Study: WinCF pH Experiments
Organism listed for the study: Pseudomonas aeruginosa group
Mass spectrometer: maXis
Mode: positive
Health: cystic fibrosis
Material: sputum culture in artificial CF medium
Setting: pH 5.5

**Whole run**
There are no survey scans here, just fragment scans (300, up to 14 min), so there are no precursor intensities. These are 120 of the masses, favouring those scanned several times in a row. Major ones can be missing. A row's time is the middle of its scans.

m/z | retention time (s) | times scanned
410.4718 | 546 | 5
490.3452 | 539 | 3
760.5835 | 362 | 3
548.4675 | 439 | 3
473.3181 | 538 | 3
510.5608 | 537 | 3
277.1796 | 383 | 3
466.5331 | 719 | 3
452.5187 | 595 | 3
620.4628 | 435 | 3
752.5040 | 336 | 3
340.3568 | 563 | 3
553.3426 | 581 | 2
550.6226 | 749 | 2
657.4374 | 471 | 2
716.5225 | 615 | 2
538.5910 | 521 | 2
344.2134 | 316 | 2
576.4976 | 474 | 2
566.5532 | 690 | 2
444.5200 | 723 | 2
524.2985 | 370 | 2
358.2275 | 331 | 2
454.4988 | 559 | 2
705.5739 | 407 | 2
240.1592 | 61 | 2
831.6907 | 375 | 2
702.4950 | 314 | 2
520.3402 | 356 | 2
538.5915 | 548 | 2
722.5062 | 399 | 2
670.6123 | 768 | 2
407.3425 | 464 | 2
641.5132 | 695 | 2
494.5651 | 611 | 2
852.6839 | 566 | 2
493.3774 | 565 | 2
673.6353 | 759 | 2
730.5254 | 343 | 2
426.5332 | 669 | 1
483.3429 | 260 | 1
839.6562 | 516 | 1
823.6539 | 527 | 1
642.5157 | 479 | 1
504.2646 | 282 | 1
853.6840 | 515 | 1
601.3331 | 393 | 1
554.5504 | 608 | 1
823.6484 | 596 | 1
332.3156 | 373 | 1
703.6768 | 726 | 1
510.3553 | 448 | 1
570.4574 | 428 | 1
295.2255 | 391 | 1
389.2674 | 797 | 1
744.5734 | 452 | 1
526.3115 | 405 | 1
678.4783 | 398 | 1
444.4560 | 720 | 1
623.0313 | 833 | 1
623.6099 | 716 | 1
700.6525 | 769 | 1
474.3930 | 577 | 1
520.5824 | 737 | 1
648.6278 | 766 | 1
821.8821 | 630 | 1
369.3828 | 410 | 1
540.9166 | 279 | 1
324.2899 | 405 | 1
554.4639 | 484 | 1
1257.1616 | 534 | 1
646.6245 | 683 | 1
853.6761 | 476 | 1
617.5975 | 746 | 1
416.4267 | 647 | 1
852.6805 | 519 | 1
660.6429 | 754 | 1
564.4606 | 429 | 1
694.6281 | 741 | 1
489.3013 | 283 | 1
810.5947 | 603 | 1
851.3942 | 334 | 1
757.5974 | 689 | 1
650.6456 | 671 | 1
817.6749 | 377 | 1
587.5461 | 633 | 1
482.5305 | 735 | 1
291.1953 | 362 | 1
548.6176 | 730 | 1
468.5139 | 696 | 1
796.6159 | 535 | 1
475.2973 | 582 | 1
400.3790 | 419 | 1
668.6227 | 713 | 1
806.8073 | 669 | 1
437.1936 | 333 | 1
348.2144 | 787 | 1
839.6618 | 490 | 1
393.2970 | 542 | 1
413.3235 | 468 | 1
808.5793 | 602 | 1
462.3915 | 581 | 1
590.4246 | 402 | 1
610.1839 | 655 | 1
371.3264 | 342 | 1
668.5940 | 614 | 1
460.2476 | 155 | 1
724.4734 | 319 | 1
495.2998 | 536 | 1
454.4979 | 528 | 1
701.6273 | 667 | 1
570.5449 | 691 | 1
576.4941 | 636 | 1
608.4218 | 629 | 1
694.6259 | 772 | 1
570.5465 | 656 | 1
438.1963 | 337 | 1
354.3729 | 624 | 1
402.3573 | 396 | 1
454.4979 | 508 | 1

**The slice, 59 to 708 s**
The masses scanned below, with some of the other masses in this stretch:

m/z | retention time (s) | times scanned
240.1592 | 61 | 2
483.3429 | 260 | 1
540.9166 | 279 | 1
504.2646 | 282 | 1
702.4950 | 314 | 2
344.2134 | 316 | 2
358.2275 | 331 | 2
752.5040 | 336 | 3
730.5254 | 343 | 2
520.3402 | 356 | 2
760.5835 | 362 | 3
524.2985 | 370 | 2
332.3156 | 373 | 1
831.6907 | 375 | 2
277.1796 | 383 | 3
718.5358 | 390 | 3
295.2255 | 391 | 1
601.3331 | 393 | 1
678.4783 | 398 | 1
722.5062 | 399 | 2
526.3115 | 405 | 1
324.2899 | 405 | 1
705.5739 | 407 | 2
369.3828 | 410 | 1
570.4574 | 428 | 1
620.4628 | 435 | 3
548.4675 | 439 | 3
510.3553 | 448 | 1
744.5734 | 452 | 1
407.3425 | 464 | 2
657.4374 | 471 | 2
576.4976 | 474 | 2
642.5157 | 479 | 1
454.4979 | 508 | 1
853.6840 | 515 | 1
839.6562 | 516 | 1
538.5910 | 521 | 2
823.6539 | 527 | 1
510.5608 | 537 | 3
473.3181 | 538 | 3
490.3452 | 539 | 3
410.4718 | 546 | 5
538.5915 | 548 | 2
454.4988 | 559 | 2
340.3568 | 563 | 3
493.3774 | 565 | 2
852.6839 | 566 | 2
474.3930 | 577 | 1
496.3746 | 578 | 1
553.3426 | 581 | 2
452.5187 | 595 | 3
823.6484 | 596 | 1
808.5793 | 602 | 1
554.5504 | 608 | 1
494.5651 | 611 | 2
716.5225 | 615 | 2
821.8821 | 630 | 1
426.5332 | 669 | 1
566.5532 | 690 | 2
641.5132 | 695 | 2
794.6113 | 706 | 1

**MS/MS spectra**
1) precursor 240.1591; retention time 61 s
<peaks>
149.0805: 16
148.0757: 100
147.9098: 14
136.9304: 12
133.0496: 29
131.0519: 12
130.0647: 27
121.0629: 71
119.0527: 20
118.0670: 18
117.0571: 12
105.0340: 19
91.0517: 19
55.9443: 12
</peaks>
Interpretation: Formula: undetermined. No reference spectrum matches.

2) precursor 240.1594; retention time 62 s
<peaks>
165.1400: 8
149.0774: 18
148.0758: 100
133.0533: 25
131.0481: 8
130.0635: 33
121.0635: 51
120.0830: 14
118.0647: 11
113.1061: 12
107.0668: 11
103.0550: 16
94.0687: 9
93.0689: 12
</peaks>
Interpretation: Formula: undetermined. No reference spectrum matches.

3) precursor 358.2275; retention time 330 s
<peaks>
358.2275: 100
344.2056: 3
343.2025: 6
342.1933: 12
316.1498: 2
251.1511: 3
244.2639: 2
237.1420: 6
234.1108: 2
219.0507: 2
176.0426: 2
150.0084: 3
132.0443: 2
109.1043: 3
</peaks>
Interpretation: Best ion formula, uncertain: C24H28N3+.

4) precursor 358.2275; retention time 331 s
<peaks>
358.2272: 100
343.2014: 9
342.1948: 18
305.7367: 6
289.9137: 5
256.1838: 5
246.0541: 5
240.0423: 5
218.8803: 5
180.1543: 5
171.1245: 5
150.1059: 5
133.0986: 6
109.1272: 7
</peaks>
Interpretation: Best ion formula, uncertain: C24H28N3+.

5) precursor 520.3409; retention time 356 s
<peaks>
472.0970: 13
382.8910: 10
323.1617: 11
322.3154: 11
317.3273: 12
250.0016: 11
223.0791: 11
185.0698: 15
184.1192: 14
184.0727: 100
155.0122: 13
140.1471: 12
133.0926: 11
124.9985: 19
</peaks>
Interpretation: Best ion formula, uncertain: C26H51NO7P+.

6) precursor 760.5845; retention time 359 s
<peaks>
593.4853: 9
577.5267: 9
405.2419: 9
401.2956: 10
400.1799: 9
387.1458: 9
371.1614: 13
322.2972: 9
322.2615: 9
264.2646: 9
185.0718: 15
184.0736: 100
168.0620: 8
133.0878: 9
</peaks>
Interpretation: Level 3: PC 34:1 | C42H82NO8P | [M+H]+. Sum composition; the individual chains are not resolved.
Assigned peaks: m/z 184.0736 C5H15NO4P+

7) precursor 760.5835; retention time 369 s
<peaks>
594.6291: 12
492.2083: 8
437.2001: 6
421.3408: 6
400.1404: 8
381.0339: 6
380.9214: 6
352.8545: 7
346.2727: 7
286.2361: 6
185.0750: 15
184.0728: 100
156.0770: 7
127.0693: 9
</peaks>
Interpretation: PC 34:1, C42H82NO8P, [M+H]+; phosphatidylcholine by its class-specific fragments. Only the total of carbons and double bonds is known.
Assigned peaks: m/z 421.3408 C23H50O4P+; m/z 346.2727 C22H36NO2+; m/z 286.2361 C16H32NO3+; m/z 184.0728 C5H15NO4P+

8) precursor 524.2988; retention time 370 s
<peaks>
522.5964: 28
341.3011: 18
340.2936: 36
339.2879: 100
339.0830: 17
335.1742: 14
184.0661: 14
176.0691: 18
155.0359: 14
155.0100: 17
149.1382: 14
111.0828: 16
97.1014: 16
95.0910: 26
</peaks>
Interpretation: A weak lead: LPS 18:1, C24H46NO9P, [M+H]+.

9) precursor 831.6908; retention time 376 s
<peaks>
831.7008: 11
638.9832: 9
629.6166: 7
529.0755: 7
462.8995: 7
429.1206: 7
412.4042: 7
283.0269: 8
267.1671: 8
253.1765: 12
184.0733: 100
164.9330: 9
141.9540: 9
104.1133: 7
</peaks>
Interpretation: A weak lead: SM 42:0;O4, C47H97N2O8P, [M+H-H2O]+. This scan alone may not settle the call. Estimated probability 0.66.
Assigned peaks: m/z 831.7008 C47H96N2O7P+ precursor; m/z 629.6166 C38H81N2O4+; m/z 184.0733 C5H15NO4P+

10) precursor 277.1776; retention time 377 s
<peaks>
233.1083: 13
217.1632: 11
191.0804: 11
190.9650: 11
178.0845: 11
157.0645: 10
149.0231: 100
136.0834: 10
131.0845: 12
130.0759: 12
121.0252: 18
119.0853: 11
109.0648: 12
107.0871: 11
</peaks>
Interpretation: Best ion formula, uncertain: C15H26NaO3+.

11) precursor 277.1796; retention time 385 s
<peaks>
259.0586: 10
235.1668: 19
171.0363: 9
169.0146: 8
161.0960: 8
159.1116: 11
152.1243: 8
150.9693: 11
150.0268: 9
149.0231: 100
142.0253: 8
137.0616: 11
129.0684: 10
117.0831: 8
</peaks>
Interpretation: Likely formula C17H24O3 ([M+H]+, ion C17H25O3+). Estimated probability 0.92.
Assigned peaks: m/z 161.0960 C11H13O+; m/z 149.0231 C8H5O3+
Ranked candidates for C17H24O3 [M+H]+: cyclandelate, CC1CC(OC(=O)C(O)c2ccccc2)CC(C)(C)C1, p=22%; CC(=CCOCc1ccccc1)CCC1OC1(C)CO (in silico), p=3%; something else, p=75%

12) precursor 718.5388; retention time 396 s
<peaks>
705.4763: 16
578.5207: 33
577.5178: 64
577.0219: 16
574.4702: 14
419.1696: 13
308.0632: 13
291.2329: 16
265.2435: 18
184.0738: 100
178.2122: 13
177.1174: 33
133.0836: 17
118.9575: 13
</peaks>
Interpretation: Composition C39H77NO8P+; not identified further. Estimated probability 0.99. Likely class: Glycerophospholipids.
Assigned peaks: m/z 577.5178 C37H69O4+; m/z 291.2329 C19H31O2+; m/z 184.0738 C5H15NO4P+

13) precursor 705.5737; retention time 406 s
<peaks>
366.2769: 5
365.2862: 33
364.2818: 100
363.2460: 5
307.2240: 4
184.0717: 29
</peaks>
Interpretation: Best ion formula, uncertain: C40H78N2NaO6+. Estimated probability 0.78.

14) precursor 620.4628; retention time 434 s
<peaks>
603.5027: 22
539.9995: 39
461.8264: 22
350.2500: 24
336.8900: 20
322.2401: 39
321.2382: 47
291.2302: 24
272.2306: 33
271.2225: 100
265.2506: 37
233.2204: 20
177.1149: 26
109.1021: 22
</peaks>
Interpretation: Best ion formula, uncertain: C33H67NO7P+. This scan alone may not settle the call. Much of the strong signal is not assigned to this ion.

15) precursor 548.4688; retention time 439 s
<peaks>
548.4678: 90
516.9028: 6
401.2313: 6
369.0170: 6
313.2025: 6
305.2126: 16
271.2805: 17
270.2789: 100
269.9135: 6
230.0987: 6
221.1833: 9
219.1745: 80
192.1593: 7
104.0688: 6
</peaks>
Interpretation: Best ion formula, uncertain: C34H62NO4+. This scan alone may not settle the call. Estimated probability 0.67.
Assigned peaks: m/z 548.4678 C34H62NO4+ precursor; m/z 305.2126 C19H29O3+; m/z 270.2789 C17H36NO+; m/z 219.1745 C15H23O+; m/z 192.1593 C9H22NO3+

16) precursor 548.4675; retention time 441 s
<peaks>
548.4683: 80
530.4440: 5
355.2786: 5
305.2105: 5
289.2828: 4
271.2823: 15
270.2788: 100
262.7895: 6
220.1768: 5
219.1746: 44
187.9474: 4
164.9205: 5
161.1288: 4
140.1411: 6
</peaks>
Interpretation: Best ion formula, uncertain: C34H62NO4+. This scan alone may not settle the call. Estimated probability 0.75.
Assigned peaks: m/z 548.4683 C34H62NO4+ precursor; m/z 305.2105 C19H29O3+; m/z 270.2788 C17H36NO+; m/z 219.1746 C15H23O+

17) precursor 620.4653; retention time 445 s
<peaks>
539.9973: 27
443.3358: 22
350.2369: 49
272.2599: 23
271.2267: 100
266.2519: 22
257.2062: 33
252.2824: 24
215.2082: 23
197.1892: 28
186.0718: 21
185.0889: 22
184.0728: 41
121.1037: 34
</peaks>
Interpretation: Best ion formula, uncertain: C33H67NO7P+.

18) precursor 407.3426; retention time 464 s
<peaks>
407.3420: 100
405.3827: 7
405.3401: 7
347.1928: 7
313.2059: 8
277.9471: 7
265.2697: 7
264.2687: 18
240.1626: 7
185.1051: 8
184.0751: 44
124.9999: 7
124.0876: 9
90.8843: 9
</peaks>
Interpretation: Formula: undetermined. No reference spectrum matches.

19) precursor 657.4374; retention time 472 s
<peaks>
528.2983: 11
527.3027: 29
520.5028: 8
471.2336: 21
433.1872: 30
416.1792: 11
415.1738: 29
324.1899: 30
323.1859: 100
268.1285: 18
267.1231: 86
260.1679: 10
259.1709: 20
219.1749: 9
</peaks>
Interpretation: Likely formula C39H60O8 ([M+H]+, ion C39H61O8+). Estimated probability 0.89. Likely class: Benzene and substituted derivatives.
Assigned peaks: m/z 527.3027 C31H43O7+; m/z 433.1872 C23H29O8+; m/z 415.1738 C23H27O7+; m/z 323.1859 C18H27O5+; m/z 267.1231 C14H19O5+; m/z 219.1749 C15H23O+
Ranked candidates for C39H60O8 [M+H]+: CC(C)(C)c1cc(CCC(=O)OCC(CO)(CO)COC(=O)CCc2cc(C(C)(C)C)c(O)c(C(C)(C)C)c2)cc(C(C)(C)C)c1O, p=55%; CC(C)(C)c1cc(CCC(=O)OCC(C)(COC(=O)CCc2cc(C(C)(C)C)c(O)c(C(C)(C)C)c2)C(O)O)cc(C(C)(C)C)c1O, p=7%; something else, p=38%

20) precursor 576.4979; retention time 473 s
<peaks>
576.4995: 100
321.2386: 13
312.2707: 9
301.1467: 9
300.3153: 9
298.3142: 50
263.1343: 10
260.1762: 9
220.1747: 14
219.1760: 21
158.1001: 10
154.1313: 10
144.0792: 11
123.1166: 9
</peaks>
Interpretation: Low-mass fragments fit 123.1166 C9H15+. Formula: undetermined. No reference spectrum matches.

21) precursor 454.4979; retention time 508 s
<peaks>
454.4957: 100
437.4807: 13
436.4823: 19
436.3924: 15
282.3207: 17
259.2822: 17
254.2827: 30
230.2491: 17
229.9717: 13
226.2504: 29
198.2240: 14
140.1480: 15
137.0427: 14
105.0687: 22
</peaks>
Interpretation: Best ion formula, uncertain: C30H64NO+. Much of the strong signal is not assigned to this ion.

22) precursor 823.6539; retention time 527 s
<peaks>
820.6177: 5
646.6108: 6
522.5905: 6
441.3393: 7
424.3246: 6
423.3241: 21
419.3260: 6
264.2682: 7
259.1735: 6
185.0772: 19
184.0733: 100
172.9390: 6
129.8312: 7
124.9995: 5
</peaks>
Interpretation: A weak lead: PS O-38:0, C44H88NO9P, [M+NH4]+. Estimated probability 0.58.
Assigned peaks: m/z 646.6108 C42H80NO3+; m/z 264.2682 C18H34N+; m/z 184.0733 C5H15NO4P+; m/z 124.9995 C2H6O4P+

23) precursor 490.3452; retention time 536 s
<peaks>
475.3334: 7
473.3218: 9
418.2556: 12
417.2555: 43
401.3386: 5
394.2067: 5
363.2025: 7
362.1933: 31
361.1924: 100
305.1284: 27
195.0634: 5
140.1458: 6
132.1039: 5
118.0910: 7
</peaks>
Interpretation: Best ion formula, uncertain: C31H44N3O2+. This scan alone may not settle the call. Estimated probability 0.89.
Assigned peaks: m/z 417.2555 C27H33N2O2+ loss of C4H11N; m/z 361.1924 C23H25N2O2+; m/z 305.1284 C19H17N2O2+

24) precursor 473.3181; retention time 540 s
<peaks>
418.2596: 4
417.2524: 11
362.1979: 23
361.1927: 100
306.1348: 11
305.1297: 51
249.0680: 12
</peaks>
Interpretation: Likely formula C29H45O3P ([M+H]+, ion C29H46O3P+). Estimated probability 0.91. Likely class: Benzene and substituted derivatives.
Assigned peaks: m/z 417.2524 C25H38O3P+ loss of C4H8; m/z 361.1927 C21H30O3P+; m/z 305.1297 C17H22O3P+
Ranked candidates for C29H45O3P [M+H]+: CC(C)(C)c1ccc(OP(C)(=O)Oc2ccc(C(C)(C)C)cc2C(C)(C)C)c(C(C)(C)C)c1, p=25%; bis(2,4-ditert-butylphenyl) methyl phosphite, COP(Oc1ccc(C(C)(C)C)cc1C(C)(C)C)Oc1ccc(C(C)(C)C)cc1C(C)(C)C, p=14%; Cc1cc(C(C)(C)C)c(OP(O)Oc2ccc(C(C)(C)C)cc2C(C)(C)C)c(C(C)(C)C)c1, p=11%; something else, p=50%

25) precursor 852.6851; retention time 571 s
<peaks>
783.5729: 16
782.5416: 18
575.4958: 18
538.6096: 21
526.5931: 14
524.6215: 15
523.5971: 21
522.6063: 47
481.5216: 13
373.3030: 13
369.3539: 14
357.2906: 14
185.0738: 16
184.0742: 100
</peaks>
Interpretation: [M+H]+ of PC O-42:4, C50H94NO7P (rule-based lipid annotation).

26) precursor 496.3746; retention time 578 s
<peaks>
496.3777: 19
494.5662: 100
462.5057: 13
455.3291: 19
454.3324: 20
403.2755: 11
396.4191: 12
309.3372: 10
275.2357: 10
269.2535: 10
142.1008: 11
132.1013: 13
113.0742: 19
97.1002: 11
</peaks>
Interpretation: Composition C30H51NNaO3+; not identified further. Another ion of the same compound would help confirm this. Much of the strong signal is not assigned to this ion.

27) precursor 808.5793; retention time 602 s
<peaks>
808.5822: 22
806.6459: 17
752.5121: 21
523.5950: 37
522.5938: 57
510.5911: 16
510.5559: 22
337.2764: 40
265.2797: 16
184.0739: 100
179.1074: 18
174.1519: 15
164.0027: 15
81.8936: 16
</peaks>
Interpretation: Losses from the precursor: C4H8 to 752.5121. Formula: undetermined. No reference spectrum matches.

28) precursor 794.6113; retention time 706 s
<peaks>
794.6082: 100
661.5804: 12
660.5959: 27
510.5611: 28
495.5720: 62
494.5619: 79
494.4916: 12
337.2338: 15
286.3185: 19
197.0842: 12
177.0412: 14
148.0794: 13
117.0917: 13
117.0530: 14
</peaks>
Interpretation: Low-mass fragments fit 117.0917 C6H13O2+. Formula: undetermined. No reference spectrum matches.

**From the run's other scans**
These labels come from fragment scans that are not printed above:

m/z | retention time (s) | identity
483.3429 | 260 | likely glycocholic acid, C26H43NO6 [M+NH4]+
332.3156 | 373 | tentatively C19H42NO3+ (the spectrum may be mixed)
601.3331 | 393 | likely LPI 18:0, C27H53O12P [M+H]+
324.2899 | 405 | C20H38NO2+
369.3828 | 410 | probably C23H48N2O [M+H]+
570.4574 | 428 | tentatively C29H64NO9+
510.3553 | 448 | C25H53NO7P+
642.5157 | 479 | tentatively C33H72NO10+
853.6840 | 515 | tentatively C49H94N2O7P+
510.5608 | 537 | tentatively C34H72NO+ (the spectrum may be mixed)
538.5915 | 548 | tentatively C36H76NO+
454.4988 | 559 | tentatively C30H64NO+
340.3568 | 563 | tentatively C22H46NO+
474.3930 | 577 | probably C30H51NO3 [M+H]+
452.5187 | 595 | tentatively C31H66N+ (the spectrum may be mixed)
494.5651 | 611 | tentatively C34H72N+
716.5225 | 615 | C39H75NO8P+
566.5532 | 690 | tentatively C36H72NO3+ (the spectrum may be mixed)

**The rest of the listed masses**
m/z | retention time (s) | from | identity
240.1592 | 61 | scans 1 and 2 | unknown
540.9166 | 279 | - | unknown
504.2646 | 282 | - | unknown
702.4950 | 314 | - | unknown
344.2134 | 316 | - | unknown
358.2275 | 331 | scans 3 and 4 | tentatively C24H28N3+
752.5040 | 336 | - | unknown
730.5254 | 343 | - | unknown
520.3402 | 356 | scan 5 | tentatively C26H51NO7P+
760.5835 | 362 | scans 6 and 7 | PC 34:1, C42H82NO8P [M+H]+
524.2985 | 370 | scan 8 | tentatively LPS 18:1, C24H46NO9P [M+H]+
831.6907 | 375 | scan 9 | tentatively SM 42:0;O4, C47H97N2O8P [M+H-H2O]+
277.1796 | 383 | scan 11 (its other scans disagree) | probably C17H24O3 [M+H]+
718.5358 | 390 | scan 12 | C39H77NO8P+
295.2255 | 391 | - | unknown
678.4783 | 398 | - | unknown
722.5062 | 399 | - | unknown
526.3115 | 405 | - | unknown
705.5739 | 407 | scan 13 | tentatively C40H78N2NaO6+
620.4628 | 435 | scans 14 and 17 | tentatively C33H67NO7P+ (the spectrum may be mixed)
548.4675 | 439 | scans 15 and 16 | tentatively C34H62NO4+
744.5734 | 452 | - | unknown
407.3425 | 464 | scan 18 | unknown
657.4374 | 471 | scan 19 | probably C39H60O8 [M+H]+
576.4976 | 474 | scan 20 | unknown
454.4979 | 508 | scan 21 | tentatively C30H64NO+ (the spectrum may be mixed)
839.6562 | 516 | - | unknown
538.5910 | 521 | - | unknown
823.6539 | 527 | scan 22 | tentatively PS O-38:0, C44H88NO9P [M+NH4]+
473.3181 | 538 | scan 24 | probably C29H45O3P [M+H]+
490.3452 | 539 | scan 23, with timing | tentatively C31H44N3O2+, though it may just be [M+NH4]+ of the molecule that gives 473.3181 (C29H45O3P)
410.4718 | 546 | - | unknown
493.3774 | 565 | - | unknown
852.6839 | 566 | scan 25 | PC O-42:4, C50H94NO7P [M+H]+
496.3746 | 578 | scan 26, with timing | probably [M+Na]+ of the molecule that gives 474.3930 (C30H51NO3)
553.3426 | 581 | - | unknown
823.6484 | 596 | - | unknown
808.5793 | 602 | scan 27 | unknown
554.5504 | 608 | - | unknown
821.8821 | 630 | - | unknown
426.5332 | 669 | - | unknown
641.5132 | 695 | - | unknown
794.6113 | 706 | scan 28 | unknown

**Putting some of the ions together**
- At 577 s, 2 masses probably come from one molecule, C30H51NO3: 474.3930 [M+H]+ and 496.3746 [M+Na]+.